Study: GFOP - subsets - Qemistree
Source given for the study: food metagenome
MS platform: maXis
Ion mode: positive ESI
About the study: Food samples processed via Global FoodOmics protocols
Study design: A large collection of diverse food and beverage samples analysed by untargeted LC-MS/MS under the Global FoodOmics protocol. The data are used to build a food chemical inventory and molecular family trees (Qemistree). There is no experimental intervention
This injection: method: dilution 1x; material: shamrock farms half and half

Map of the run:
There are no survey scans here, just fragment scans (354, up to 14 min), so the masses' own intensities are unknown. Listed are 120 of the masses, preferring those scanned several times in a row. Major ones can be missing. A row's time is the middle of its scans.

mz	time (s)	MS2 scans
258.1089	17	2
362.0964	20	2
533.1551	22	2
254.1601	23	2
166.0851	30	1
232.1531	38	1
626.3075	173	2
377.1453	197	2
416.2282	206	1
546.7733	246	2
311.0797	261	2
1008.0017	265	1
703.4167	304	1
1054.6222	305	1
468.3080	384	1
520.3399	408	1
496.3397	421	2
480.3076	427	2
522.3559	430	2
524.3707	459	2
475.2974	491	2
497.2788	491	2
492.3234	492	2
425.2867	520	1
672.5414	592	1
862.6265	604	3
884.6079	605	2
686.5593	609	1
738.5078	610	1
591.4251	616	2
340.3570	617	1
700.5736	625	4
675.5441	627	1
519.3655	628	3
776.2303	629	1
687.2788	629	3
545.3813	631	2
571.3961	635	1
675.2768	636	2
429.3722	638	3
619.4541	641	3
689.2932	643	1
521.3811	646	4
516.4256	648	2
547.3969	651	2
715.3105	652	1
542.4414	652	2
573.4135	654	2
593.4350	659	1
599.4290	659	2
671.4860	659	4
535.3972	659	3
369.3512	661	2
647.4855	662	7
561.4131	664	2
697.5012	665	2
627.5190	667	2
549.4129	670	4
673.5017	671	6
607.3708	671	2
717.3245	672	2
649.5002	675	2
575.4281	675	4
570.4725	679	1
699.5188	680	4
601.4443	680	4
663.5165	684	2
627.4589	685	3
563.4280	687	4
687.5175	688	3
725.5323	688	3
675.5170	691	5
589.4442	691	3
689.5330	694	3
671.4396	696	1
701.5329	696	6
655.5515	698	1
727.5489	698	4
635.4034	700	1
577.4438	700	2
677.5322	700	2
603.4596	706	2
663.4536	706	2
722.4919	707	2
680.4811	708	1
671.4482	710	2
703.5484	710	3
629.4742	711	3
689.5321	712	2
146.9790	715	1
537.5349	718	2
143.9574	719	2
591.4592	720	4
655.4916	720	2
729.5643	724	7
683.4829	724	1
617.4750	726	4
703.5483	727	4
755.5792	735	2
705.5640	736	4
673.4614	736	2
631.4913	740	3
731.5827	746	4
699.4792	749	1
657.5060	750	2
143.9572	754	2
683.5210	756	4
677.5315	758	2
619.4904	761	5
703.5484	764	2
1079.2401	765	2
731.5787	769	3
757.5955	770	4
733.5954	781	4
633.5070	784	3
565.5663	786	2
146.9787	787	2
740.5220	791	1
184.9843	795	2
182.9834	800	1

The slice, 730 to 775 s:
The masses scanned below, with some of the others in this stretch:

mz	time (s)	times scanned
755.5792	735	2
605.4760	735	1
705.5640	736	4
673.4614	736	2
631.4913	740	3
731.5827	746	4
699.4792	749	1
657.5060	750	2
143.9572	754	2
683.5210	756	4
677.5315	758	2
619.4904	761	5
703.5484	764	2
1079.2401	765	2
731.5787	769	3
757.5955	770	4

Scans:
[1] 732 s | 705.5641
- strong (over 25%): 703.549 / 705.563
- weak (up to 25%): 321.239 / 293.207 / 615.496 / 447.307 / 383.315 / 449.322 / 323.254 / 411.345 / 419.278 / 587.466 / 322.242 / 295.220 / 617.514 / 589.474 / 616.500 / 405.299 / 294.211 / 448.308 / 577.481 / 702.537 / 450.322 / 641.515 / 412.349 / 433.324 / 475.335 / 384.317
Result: Tentative composition C41H78NaO7+. This scan alone may not settle the call.

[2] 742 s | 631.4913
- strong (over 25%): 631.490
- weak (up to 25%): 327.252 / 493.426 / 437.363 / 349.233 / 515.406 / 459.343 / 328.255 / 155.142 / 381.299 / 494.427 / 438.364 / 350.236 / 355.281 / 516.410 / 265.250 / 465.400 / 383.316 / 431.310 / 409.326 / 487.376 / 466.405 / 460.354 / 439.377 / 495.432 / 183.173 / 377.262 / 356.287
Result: Tentative composition C37H68NaO6+.
Annotated peaks:
- 155.142: C10H19O+
- 183.173: C12H23O+
- 265.250: C18H33O+
- 327.252: C19H35O4+
- 349.233: C19H34NaO4+
- 355.281: C21H39O4+
- 377.262: C21H38NaO4+
- 381.299: C23H41O4+
- 409.326: C23H46NaO4+
- 431.310: C25H44NaO4+
- 439.377: C27H51O4+ (loss of C10H17NaO2)
- 459.343: C27H48NaO4+ (loss of C10H20O2)
- 515.406: C31H56NaO4+ (loss of C6H12O2)
- 631.490: C37H68NaO6+ precursor

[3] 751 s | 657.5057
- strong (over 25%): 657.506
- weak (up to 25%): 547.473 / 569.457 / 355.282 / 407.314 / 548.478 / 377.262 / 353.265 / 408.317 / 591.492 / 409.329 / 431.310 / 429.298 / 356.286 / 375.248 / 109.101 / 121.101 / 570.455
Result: Ion formula C39H70NaO6+; adduct and structure open. Class: Glycerolipids.
Annotated peaks:
- 109.101: C8H13+
- 121.101: C9H13+
- 355.282: C21H39O4+
- 375.248: C21H36NaO4+
- 377.262: C21H38NaO4+
- 407.314: C25H43O4+
- 409.329: C25H45O4+
- 431.310: C25H44NaO4+
- 548.478: C35H64O4+•
- 657.506: C39H70NaO6+ precursor

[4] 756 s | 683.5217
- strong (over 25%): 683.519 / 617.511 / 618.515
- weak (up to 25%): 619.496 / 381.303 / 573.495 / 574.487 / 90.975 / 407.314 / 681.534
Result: Reads as inorganic or metal-containing ion.

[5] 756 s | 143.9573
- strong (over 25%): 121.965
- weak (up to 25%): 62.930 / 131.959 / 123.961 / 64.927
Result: Reads as inorganic or metal-containing ion.

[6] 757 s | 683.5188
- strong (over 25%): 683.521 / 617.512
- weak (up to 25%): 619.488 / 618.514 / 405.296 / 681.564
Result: Tentative composition C41H72NaO6+.
Annotated peaks:
- 617.512: C39H69O5+ (loss of C2H3NaO)
- 683.521: C41H72NaO6+ precursor

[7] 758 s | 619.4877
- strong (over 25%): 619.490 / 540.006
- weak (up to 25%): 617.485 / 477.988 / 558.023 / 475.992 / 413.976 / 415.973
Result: Tentative composition C36H68NaO6+. This scan alone may not settle the call. Much of the strong signal is not assigned to this ion.

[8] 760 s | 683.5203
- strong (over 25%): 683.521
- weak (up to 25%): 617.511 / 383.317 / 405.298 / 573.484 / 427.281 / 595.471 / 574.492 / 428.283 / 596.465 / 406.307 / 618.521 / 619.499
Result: Tentative composition C41H72NaO6+.
Annotated peaks:
- 405.298: C25H41O4+
- 406.307: C25H42O4+•
- 573.484: C37H65O4+ (loss of C4H7NaO2)
- 595.471: C39H63O4+
- 617.511: C39H69O5+ (loss of C2H3NaO)
- 619.499: C40H68NaO3+ (loss of CH2O2 + H2O)
- 683.521: C41H72NaO6+ precursor

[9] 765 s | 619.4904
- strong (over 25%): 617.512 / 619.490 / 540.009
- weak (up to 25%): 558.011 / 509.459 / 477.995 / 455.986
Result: Ion formula C36H68NaO6+; adduct and structure open. This scan alone may not settle the call. Much of the strong signal is not assigned to this ion.

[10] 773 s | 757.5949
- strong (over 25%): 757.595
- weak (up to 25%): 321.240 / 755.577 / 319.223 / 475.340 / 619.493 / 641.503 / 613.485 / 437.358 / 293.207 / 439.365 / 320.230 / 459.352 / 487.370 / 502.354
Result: Tentative composition C45H82NaO7+.
Annotated peaks:
- 293.207: C16H30NaO3+
- 319.223: C18H32NaO3+
- 321.240: C20H33O3+
- 475.340: C29H47O5+
- 487.370: C29H52NaO4+
- 757.595: C45H82NaO7+ precursor

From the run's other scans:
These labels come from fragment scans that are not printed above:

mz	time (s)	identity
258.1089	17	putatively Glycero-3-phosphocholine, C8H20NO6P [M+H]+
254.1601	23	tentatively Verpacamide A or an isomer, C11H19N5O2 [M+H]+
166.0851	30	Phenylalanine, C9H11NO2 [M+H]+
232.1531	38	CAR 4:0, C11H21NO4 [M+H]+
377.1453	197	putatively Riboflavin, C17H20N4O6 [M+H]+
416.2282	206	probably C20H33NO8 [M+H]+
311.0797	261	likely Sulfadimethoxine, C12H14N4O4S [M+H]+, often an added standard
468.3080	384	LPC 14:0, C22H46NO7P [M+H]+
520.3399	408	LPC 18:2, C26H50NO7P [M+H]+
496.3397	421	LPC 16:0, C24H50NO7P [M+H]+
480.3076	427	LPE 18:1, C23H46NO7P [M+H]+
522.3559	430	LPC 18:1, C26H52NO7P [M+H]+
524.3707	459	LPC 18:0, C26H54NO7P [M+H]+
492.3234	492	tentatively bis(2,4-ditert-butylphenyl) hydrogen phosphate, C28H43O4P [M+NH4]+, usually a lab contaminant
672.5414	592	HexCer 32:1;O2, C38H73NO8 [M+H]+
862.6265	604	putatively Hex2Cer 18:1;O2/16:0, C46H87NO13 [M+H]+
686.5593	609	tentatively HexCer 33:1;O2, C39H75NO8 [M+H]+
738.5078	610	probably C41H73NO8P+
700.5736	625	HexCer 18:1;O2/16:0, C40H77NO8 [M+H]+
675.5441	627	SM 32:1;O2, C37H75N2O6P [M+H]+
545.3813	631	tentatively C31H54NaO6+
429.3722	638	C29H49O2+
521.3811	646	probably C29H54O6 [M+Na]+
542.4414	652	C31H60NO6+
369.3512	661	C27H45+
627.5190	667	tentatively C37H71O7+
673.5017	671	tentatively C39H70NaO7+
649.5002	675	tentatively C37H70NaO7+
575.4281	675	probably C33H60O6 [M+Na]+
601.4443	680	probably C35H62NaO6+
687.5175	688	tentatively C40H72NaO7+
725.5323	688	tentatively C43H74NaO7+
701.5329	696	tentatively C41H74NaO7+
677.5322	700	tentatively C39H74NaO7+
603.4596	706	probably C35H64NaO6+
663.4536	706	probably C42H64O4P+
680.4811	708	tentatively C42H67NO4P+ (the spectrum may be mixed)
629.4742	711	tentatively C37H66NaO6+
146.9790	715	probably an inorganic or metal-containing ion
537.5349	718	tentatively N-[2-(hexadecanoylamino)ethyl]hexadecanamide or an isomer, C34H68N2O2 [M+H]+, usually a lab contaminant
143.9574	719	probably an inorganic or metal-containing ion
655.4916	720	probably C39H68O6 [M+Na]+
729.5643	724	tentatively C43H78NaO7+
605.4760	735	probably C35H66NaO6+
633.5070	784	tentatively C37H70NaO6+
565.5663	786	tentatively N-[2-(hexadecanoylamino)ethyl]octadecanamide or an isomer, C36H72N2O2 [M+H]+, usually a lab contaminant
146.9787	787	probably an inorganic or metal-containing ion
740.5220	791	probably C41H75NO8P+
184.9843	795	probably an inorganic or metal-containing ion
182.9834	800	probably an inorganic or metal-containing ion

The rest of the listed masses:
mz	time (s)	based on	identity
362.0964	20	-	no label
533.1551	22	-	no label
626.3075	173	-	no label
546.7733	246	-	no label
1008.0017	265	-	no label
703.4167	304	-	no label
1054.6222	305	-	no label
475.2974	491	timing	probably [M+H]+ of the molecule that gives 492.3234 (C28H43O4P), usually a lab contaminant
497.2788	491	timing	probably [M+Na]+ of the molecule that gives 492.3234 (C28H43O4P), usually a lab contaminant
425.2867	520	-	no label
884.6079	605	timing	probably [M+Na]+ of the molecule that gives 862.6265 (putatively Hex2Cer 18:1;O2/16:0)
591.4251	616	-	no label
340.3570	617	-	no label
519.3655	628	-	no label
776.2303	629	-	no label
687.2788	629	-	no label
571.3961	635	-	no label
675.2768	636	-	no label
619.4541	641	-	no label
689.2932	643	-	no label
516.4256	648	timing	probably [M+NH4]+ of the molecule that gives 521.3811 (C29H54O6)
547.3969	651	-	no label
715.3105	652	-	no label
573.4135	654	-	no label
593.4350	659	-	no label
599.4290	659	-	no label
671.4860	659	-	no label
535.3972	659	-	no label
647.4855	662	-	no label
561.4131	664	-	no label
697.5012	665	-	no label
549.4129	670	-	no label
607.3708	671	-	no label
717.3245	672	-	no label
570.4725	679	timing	probably [M+NH4]+ of the molecule that gives 575.4281 (C33H60O6)
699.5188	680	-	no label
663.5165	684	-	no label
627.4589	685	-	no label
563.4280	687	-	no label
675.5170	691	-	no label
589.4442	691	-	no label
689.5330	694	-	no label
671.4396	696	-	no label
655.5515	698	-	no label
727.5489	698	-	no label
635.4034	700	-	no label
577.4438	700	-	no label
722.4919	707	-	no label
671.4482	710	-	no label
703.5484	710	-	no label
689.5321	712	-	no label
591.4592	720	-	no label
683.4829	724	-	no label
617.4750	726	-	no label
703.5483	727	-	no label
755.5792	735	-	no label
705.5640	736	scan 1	tentatively C41H78NaO7+
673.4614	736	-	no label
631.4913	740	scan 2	tentatively C37H68NaO6+
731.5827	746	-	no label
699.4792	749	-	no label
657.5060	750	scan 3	C39H70NaO6+
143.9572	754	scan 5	probably an inorganic or metal-containing ion
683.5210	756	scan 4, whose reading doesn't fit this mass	no label
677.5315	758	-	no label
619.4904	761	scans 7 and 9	tentatively C36H68NaO6+ (the spectrum may be mixed)
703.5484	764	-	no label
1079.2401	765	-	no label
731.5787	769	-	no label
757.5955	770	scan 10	tentatively C45H82NaO7+
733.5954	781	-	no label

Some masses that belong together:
- At 492 s, 3 masses probably come from one molecule, tentatively bis(2,4-ditert-butylphenyl) hydrogen phosphate (C28H43O4P), usually a lab contaminant: 492.3234 [M+NH4]+, 475.2974 [M+H]+ and 497.2788 [M+Na]+.
- At 604 s, 2 masses probably come from one molecule, putatively Hex2Cer 18:1;O2/16:0 (C46H87NO13): 862.6265 [M+H]+ and 884.6079 [M+Na]+.
- At 646 s, 2 masses probably come from one molecule, C29H54O6: 521.3811 [M+Na]+ and 516.4256 [M+NH4]+.
- At 675 s, 2 masses probably come from one molecule, C33H60O6: 575.4281 [M+Na]+ and 570.4725 [M+NH4]+.